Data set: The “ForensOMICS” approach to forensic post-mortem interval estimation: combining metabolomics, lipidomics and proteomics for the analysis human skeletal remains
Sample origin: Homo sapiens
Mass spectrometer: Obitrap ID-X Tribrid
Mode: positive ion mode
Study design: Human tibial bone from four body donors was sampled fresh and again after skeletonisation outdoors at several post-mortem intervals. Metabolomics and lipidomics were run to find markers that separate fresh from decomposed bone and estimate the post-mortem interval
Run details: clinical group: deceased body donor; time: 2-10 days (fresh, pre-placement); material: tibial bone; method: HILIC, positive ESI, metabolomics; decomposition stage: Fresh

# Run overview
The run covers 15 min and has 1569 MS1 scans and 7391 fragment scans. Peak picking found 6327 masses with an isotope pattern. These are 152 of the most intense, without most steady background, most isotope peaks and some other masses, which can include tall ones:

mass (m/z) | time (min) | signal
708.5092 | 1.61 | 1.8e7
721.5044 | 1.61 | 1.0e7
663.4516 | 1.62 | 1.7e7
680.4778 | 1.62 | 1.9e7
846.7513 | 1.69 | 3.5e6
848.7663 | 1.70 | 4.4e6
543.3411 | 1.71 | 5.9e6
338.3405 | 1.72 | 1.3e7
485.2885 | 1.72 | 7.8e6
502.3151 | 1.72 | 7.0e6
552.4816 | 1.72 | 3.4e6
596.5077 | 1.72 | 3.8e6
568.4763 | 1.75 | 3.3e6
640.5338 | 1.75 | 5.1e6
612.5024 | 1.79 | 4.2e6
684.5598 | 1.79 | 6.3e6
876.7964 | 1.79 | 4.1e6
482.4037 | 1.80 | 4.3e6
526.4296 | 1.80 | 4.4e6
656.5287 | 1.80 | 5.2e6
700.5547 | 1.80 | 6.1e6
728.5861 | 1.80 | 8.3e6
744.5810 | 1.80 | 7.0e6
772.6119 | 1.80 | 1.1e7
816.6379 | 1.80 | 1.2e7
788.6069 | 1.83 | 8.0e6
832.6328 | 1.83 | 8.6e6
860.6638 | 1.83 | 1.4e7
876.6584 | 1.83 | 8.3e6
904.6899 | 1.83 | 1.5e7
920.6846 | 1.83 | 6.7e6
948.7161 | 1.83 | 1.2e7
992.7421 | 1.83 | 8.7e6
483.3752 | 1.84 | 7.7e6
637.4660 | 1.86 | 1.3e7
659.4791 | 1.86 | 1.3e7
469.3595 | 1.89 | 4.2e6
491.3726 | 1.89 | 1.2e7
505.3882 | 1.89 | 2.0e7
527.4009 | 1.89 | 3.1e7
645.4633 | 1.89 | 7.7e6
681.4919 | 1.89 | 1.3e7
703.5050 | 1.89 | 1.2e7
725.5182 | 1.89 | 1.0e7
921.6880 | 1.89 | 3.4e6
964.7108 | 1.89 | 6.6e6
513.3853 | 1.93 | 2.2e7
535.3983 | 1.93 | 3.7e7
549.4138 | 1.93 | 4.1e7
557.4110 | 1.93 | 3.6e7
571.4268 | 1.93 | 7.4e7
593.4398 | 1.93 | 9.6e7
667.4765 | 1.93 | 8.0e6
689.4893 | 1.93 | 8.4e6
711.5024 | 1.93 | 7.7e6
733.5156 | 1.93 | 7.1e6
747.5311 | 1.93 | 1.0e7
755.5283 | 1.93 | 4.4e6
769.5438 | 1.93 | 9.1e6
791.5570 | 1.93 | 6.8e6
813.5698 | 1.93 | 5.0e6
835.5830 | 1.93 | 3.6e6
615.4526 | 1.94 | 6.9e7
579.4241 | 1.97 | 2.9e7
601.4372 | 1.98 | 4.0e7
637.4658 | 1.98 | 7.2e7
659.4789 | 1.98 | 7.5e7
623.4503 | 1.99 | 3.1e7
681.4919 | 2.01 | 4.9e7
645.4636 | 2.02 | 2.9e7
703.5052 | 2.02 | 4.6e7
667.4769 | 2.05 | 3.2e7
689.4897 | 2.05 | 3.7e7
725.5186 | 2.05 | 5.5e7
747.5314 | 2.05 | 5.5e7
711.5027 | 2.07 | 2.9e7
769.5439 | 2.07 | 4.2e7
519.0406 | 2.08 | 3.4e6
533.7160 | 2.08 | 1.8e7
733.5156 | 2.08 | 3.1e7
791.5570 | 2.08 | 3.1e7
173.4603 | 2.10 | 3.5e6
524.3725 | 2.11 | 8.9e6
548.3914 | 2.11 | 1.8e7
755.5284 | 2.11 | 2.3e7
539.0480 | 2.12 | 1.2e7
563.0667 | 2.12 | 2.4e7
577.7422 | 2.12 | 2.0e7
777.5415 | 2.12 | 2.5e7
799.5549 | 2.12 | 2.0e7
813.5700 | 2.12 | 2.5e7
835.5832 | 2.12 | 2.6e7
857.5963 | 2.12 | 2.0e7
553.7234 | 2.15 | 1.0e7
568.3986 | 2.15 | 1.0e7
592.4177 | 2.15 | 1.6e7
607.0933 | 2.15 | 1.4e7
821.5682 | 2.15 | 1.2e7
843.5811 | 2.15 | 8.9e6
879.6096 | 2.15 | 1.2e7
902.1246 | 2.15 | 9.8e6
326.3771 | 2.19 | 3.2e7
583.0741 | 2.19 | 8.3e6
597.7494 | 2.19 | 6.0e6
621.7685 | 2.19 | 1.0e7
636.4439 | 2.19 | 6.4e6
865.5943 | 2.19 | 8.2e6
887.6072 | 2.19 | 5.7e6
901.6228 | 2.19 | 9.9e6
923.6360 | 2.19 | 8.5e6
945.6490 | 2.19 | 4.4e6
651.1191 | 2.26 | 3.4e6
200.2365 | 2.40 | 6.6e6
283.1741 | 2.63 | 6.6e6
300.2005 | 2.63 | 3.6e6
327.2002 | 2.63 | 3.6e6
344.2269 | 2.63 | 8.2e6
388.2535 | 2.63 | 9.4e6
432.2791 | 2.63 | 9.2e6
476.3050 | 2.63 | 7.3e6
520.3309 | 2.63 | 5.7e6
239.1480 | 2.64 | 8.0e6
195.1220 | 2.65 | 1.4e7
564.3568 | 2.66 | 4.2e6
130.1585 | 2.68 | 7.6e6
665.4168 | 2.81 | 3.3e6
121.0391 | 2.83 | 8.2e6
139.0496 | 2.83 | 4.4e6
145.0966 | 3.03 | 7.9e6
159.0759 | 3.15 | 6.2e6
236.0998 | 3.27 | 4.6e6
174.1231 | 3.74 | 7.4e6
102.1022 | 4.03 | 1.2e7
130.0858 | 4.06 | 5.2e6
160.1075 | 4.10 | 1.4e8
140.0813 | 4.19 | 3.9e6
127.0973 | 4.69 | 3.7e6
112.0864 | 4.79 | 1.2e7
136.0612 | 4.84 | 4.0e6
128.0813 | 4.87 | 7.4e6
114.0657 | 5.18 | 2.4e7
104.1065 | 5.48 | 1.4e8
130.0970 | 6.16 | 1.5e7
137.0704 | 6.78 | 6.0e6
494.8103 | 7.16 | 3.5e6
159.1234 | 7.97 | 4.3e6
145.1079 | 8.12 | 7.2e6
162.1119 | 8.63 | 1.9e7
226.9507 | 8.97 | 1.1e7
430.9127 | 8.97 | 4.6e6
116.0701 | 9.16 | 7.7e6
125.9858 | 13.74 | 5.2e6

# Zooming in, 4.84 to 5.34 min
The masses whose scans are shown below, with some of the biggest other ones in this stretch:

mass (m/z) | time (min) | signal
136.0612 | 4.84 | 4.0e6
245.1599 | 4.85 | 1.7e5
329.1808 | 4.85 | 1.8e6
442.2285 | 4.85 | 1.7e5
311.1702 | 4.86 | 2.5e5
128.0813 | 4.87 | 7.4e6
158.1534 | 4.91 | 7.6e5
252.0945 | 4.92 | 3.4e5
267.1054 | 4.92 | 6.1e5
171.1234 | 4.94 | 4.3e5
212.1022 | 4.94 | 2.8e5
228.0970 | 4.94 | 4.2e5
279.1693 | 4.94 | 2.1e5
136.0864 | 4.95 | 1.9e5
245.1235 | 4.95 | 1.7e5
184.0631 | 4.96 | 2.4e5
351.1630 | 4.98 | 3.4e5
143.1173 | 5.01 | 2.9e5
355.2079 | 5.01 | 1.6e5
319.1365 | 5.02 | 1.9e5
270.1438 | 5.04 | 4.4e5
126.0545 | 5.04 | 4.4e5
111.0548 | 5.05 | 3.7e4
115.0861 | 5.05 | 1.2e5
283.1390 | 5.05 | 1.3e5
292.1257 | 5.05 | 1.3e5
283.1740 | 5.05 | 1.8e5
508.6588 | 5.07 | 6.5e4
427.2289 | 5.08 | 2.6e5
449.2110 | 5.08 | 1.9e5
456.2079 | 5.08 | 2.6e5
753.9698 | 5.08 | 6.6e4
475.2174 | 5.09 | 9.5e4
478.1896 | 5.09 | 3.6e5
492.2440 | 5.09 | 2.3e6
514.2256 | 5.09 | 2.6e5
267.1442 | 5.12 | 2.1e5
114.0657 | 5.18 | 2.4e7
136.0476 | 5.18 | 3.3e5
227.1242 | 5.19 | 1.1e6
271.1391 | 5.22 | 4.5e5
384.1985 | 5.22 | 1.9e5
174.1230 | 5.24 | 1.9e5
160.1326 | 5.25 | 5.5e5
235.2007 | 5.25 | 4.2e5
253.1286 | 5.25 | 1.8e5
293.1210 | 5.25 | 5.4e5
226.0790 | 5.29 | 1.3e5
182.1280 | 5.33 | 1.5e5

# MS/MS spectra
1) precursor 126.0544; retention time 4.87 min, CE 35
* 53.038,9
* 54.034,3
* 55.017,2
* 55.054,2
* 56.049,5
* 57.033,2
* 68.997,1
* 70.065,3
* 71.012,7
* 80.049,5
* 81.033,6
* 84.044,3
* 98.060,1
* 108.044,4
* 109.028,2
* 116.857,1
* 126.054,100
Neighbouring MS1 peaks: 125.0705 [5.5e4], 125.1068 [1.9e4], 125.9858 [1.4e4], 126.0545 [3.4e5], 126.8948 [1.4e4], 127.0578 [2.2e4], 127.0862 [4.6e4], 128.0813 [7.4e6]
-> Ion formula C6H8NO2+; adduct and structure open. Confidence 1.00.
Peak assignments: 126.054: C6H8NO2+ (precursor); 109.028: C6H5O2+ loss of NH3; 108.044: C6H6NO+ loss of H2O; 98.060: C5H8NO+ loss of CO; 84.044: C4H6NO+ loss of C2H2O; 81.033: C5H5O+ loss of CH3NO; 80.049: C5H6N+ loss of CH2O2; 71.012: C3H3O2+ loss of C3H5N; 70.065: C4H8N+ loss of C2O2; 68.997: C3HO2+ loss of C3H7N; 57.033: C3H5O+ loss of C3H3NO; 56.049: C3H6N+ loss of C3H2O2; 55.054: C4H7+ loss of C2HNO2; 55.017: C3H3O+ loss of C3H5NO; 54.034: C3H4N+ loss of C3H4O2; 53.038: C4H5+ loss of C2H3NO2

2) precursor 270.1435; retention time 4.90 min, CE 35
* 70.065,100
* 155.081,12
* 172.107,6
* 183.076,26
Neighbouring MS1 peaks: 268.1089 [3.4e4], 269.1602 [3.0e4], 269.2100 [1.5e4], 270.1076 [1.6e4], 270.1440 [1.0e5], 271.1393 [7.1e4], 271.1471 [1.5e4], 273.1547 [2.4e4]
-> C12H20N3O4+; most likely C12H19N3O4 as [M+H]+. No structure assigned. Confidence 0.98.
Peak assignments: 183.076: C8H11N2O3+ loss of C4H9NO; 172.107: C7H14N3O2+ loss of C5H6O2; 155.081: C7H11N2O2+; 70.065: C4H8N+

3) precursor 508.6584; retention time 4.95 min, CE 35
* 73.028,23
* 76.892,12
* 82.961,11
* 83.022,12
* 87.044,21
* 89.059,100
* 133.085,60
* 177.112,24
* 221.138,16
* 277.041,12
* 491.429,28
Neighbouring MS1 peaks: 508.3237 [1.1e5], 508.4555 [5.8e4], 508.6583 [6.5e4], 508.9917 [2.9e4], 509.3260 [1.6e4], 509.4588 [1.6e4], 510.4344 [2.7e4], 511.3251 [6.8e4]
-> Formula: undetermined. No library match. The spectrum may be mixed.

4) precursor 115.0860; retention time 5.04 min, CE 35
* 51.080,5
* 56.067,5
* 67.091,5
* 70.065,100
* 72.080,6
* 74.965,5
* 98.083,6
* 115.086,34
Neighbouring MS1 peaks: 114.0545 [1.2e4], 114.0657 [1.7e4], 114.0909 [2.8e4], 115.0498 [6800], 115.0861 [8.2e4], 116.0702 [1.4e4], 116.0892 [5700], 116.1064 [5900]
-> C5H11N2O+; most likely C5H10N2O as [M+H]+. No structure assigned. Confidence 0.73. Likely class: Carboxylic acids and derivatives.
Chance of each structure: 3-aminopiperidin-2-one, NC1CCCNC1=O as [M+H]+: 28%; Ornithine, NCCCC(N)C(=O)O as [M+H-H2O]+: 18%; none of these: 54%
Peak assignments: 115.086: C5H11N2O+ (precursor); 72.080: C4H10N+ loss of HNCO; 70.065: C4H8N+ loss of CH3NO

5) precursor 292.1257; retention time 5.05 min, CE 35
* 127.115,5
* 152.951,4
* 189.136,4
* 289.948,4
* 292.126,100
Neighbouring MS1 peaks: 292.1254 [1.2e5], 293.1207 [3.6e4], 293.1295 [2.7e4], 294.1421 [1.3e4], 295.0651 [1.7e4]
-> Ion formula C12H19N3NaO4+; adduct and structure open. This ion alone may not settle the call.

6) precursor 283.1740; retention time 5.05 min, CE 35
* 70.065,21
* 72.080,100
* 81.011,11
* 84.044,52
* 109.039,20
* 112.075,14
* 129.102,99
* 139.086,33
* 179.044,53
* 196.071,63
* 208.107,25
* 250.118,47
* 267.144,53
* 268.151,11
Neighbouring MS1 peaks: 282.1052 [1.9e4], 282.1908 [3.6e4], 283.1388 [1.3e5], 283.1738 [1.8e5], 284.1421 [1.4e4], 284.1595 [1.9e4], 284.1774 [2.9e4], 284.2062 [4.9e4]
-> Formula: undetermined. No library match.

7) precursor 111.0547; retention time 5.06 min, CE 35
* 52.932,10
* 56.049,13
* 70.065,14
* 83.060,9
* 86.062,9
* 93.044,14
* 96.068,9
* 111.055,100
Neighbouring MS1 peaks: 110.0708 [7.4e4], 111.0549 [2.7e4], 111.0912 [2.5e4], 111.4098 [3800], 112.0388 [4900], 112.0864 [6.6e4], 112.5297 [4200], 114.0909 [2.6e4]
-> C5H7N2O+; most likely C5H6N2O as [M+H]+. No structure assigned. The spectrum may be mixed.

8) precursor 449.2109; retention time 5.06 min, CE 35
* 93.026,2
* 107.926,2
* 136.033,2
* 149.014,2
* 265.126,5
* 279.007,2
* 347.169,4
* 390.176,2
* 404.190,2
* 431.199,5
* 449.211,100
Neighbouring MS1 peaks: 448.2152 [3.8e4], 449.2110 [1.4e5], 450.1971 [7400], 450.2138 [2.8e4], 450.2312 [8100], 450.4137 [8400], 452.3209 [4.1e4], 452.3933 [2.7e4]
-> Tentative composition C18H30N6NaO6+. This ion alone may not settle the call. Confidence 0.73.
Peak assignments: 449.211: C18H30N6NaO6+ (precursor); 431.199: C18H28N6NaO5+ loss of H2O; 390.176: C18H24N5O5+; 347.169: C17H23N4O4+; 279.007: C6H4N6NaO6+; 265.126: C10H18N4NaO3+

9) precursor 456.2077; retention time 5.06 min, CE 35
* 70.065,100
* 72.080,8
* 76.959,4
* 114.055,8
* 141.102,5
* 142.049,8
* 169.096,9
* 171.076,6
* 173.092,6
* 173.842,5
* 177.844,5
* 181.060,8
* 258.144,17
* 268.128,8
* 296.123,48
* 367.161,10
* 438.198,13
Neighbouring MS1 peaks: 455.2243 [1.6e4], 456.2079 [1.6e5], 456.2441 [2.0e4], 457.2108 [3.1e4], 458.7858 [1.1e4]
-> Reads as metal adduct ion. Confidence 0.64.

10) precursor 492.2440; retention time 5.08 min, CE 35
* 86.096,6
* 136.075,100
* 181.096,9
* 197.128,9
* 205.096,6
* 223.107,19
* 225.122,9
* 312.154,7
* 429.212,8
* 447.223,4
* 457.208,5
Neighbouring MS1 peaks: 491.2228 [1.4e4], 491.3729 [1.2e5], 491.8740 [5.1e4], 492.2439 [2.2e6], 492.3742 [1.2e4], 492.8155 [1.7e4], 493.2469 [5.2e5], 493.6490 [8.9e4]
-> C23H34N5O7+; most likely C23H33N5O7 as [M+H]+. No structure assigned. Confidence 0.90. Likely class: Polypeptides.
Chance of each structure for C23H33N5O7 [M+H]+: CC(C)CC(NC(=O)C1CCC(=O)N1)C(=O)NC(CO)C(=O)NC(Cc1ccc(O)cc1)C(N)=O (in silico): 14%; none of these: 86%
Peak assignments: 312.154: C14H22N3O5+; 225.122: C11H17N2O3+; 223.107: C11H15N2O3+; 205.096: C11H13N2O2+; 197.128: C10H17N2O2+; 181.096: C9H13N2O2+; 136.075: C8H10NO+; 86.096: C5H12N+

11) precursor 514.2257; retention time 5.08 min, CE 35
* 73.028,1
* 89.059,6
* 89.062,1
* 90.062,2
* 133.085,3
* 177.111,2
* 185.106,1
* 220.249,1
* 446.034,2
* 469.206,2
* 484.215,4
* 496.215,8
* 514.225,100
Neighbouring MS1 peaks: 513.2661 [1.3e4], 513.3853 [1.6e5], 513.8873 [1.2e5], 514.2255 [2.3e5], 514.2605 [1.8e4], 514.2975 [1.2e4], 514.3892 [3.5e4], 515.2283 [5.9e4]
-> Appears at about the same time as scan 10, and together they fit one molecule, C23H33N5O7, as [M+H]+ there and [M+Na]+ here. So this ion is probably C23H33N5NaO7+.
Peak assignments: 514.225: C23H33N5NaO7+ (precursor); 496.215: C23H31N5NaO6+ loss of H2O; 484.215: C22H31N5NaO6+ loss of CH2O; 185.106: C12H13N2+; 133.085: C6H13O3+; 89.059: C4H9O2+; 73.028: C3H5O2+

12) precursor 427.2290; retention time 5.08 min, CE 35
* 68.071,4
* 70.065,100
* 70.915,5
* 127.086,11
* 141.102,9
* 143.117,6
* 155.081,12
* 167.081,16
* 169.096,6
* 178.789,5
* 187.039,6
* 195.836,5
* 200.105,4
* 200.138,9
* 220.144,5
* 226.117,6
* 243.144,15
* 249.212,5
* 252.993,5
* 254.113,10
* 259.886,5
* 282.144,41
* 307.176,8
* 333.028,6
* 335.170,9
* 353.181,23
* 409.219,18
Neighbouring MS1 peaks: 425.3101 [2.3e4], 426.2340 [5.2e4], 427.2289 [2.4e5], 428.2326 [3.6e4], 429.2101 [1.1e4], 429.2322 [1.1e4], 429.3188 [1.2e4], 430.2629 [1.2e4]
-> C18H31N6O6+; most likely C18H30N6O6 as [M+H]+. No structure assigned. Confidence 0.72.
Chance of each structure for C18H30N6O6 [M+H]+: CC(NC(=O)C1CCCN1C(=O)C1CCCN1C(=O)C(N)CO)C(=O)NCC(N)=O (in silico): 6%; CC(=O)NC(C)C(=O)NC(C)C(=O)N1CCCC1C(=O)NC(C)C(=O)NCC(N)=O (in silico): 5%; none of these: 89%
Peak assignments: 335.170: C16H23N4O4+ loss of C2H8N2O2; 282.144: C13H20N3O4+; 254.113: C11H16N3O4+; 243.144: C10H19N4O3+; 226.117: C10H16N3O3+; 220.144: C12H18N3O+; 200.138: C9H18N3O2+; 200.105: C13H14NO+; 169.096: C8H13N2O2+; 167.081: C8H11N2O2+; 155.081: C7H11N2O2+; 143.117: C7H15N2O+; 141.102: C7H13N2O+; 127.086: C6H11N2O+; 70.065: C4H8N+

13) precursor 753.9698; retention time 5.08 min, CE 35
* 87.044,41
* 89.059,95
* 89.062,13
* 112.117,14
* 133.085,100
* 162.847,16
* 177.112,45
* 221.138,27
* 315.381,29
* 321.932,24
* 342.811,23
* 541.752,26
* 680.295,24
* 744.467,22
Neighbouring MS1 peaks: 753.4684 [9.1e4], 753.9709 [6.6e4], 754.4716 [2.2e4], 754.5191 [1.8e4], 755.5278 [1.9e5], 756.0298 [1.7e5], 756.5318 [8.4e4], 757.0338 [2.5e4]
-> Formula: undetermined. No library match. The spectrum may be mixed.

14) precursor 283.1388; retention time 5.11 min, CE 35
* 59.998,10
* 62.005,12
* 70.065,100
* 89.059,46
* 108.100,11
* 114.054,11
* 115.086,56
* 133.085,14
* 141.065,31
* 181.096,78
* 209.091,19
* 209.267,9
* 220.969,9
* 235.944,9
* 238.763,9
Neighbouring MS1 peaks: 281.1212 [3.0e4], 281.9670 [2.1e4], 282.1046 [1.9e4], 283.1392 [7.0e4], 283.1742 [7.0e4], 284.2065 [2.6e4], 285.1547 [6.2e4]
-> Tentative composition C12H19N4O4+. Confidence 0.61. The spectrum may be mixed.
Peak assignments: 209.091: C10H13N2O3+ loss of C2H6N2O; 181.096: C9H13N2O2+; 141.065: C6H9N2O2+; 133.085: C6H13O3+; 115.086: C5H11N2O+; 114.054: C5H8NO2+; 89.059: C4H9O2+; 70.065: C4H8N+

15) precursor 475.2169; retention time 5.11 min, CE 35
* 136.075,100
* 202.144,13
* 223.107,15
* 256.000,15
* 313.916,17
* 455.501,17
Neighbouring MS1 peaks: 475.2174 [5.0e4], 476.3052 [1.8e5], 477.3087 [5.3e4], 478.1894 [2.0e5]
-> Tentative composition C23H31N4O7+. Confidence 0.78.
Peak assignments: 223.107: C11H15N2O3+; 136.075: C8H10NO+

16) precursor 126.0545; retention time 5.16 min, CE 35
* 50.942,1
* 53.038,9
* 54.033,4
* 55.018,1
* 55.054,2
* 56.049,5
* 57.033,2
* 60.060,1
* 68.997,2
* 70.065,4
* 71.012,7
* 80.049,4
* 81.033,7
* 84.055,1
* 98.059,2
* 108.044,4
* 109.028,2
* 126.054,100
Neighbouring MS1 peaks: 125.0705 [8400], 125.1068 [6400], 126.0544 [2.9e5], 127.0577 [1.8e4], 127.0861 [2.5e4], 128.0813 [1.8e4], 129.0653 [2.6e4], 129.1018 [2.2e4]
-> Ion formula C6H8NO2+; adduct and structure open. Confidence 1.00.
Peak assignments: 126.054: C6H8NO2+ (precursor); 109.028: C6H5O2+ loss of NH3; 108.044: C6H6NO+ loss of H2O; 98.059: C5H8NO+ loss of CO; 81.033: C5H5O+ loss of CH3NO; 80.049: C5H6N+ loss of CH2O2; 71.012: C3H3O2+ loss of C3H5N; 70.065: C4H8N+ loss of C2O2; 68.997: C3HO2+ loss of C3H7N; 57.033: C3H5O+ loss of C3H3NO; 56.049: C3H6N+ loss of C3H2O2; 55.054: C4H7+ loss of C2HNO2; 55.018: C3H3O+ loss of C3H5NO; 54.033: C3H4N+ loss of C3H4O2; 53.038: C4H5+ loss of C2H3NO2

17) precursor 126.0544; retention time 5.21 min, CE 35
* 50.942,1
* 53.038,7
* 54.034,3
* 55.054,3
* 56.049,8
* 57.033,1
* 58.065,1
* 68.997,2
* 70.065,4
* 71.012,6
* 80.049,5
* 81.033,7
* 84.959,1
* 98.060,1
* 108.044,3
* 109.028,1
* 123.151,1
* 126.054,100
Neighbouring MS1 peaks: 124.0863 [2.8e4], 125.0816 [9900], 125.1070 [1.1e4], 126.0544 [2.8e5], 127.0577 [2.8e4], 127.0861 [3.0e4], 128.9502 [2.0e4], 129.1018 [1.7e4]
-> Ion formula C6H8NO2+; adduct and structure open. Confidence 1.00.
Peak assignments: 126.054: C6H8NO2+ (precursor); 109.028: C6H5O2+ loss of NH3; 108.044: C6H6NO+ loss of H2O; 98.060: C5H8NO+ loss of CO; 81.033: C5H5O+ loss of CH3NO; 80.049: C5H6N+ loss of CH2O2; 71.012: C3H3O2+ loss of C3H5N; 70.065: C4H8N+ loss of C2O2; 68.997: C3HO2+ loss of C3H7N; 57.033: C3H5O+ loss of C3H3NO; 56.049: C3H6N+ loss of C3H2O2; 55.054: C4H7+ loss of C2HNO2; 54.034: C3H4N+ loss of C3H4O2; 53.038: C4H5+ loss of C2H3NO2

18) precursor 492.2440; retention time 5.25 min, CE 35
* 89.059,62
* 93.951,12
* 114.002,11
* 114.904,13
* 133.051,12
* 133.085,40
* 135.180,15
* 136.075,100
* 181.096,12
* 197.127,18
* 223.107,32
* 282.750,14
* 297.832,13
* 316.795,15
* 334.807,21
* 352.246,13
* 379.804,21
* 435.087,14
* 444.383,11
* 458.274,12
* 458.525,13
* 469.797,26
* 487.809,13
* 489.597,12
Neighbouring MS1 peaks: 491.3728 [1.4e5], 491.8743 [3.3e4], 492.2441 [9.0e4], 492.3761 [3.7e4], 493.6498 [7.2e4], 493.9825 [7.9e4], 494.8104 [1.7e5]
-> C23H34N5O7+; most likely C23H33N5O7 as [M+H]+. No structure assigned. This scan alone may not settle the call. Confidence 0.84.
Chance of each structure for C23H33N5O7 [M+H]+: CC(C)CC(NC(=O)C1CCC(=O)N1)C(=O)NC(CO)C(=O)NC(Cc1ccc(O)cc1)C(N)=O (in silico): 11%; none of these: 89%
Peak assignments: 352.246: C20H34NO4+; 223.107: C11H15N2O3+; 197.127: C10H17N2O2+; 181.096: C9H13N2O2+; 136.075: C8H10NO+; 133.085: C6H13O3+; 133.051: C6H5N4+; 89.059: C4H9O2+

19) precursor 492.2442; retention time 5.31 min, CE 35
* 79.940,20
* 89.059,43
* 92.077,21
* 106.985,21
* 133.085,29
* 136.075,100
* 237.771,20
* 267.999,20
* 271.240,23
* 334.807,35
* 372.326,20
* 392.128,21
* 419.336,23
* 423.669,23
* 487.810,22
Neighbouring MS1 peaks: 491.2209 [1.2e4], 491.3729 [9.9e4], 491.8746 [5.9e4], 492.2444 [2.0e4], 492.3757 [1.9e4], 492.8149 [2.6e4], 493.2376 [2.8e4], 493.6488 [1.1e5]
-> C23H34N5O7+; most likely C23H33N5O7 as [M+H]+. No structure assigned. This scan alone may not settle the call. Confidence 0.83. The spectrum may be mixed.
Chance of each structure for C23H33N5O7 [M+H]+: CC(C)CC(NC(=O)C1CCC(=O)N1)C(=O)NC(CO)C(=O)NC(Cc1ccc(O)cc1)C(N)=O (in silico): 11%; none of these: 89%
Peak assignments: 271.240: C20H31+; 136.075: C8H10NO+; 133.085: C6H13O3+; 89.059: C4H9O2+

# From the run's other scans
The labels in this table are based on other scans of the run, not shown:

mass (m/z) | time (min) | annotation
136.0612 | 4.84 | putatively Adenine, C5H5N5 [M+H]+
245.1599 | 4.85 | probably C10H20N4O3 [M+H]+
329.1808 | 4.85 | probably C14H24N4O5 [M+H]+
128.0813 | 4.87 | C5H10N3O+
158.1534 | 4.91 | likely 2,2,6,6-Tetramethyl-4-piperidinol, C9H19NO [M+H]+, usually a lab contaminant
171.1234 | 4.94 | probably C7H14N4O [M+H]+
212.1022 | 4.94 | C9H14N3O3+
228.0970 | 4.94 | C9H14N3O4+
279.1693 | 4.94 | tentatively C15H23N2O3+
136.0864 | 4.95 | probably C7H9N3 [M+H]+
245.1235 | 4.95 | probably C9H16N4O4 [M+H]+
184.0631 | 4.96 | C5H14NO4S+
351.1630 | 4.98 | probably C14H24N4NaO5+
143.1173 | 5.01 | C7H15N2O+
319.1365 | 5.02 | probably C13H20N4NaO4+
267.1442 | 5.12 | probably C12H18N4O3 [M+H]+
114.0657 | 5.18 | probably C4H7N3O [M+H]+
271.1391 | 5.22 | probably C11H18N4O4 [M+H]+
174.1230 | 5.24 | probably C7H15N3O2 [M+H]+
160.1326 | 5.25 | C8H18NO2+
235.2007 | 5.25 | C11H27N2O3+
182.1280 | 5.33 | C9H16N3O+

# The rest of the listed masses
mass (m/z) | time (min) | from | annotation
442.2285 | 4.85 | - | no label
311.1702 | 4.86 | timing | probably [M+H-H2O]+ of the molecule that gives 329.1808 (C14H24N4O5)
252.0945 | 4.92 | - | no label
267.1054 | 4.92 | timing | probably [M+Na]+ of the molecule that gives 245.1235 (C9H16N4O4)
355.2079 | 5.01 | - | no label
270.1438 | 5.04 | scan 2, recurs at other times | probably C12H19N3O4 [M+H]+ (perhaps background, or a peak's tail)
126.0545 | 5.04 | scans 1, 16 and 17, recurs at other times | C6H8NO2+ (perhaps background, or a peak's tail)
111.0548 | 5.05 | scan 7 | probably C5H6N2O [M+H]+ (the spectrum may be mixed)
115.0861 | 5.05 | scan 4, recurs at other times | probably C5H10N2O [M+H]+ (perhaps background, or a peak's tail)
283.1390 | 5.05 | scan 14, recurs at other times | tentatively C12H19N4O4+ (the spectrum may be mixed) (perhaps background, or a peak's tail)
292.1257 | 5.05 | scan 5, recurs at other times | probably C12H19N3NaO4+ (perhaps background, or a peak's tail)
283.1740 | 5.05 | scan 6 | no label
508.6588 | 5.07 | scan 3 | no label
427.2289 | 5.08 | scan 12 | probably C18H30N6O6 [M+H]+
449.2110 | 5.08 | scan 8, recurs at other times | tentatively C18H30N6NaO6+ (perhaps background, or a peak's tail)
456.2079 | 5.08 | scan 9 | probably a metal adduct ion
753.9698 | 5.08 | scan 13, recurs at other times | no label (perhaps background, or a peak's tail)
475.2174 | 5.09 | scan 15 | tentatively C23H31N4O7+
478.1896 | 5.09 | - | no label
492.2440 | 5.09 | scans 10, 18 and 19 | probably C23H33N5O7 [M+H]+
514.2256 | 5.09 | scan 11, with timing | probably [M+Na]+ of the molecule that gives 492.2440 (C23H33N5O7)
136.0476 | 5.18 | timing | probably [M+Na]+ of the molecule that gives 114.0657 (C4H7N3O)
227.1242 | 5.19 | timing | probably [2M+H]+ of the molecule that gives 114.0657 (C4H7N3O)
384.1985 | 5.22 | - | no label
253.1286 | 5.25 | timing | probably [M+H-H2O]+ of the molecule that gives 271.1391 (C11H18N4O4)
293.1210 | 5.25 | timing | probably [M+Na]+ of the molecule that gives 271.1391 (C11H18N4O4)
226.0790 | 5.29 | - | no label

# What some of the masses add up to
- At 4.85 min, 2 masses probably come from one molecule, C14H24N4O5: 329.1808 [M+H]+ and 311.1702 [M+H-H2O]+.
- At 4.95 min, 2 masses probably come from one molecule, C9H16N4O4: 245.1235 [M+H]+ and 267.1054 [M+Na]+.
- At 5.09 min, 2 masses probably come from one molecule, C23H33N5O7: 492.2440 [M+H]+ and 514.2256 [M+Na]+.
- At 5.18 min, 3 masses probably come from one molecule, C4H7N3O: 114.0657 [M+H]+, 136.0476 [M+Na]+ and 227.1242 [2M+H]+.
- At 5.22 min, 3 masses probably come from one molecule, C11H18N4O4: 271.1391 [M+H]+, 293.1210 [M+Na]+ and 253.1286 [M+H-H2O]+.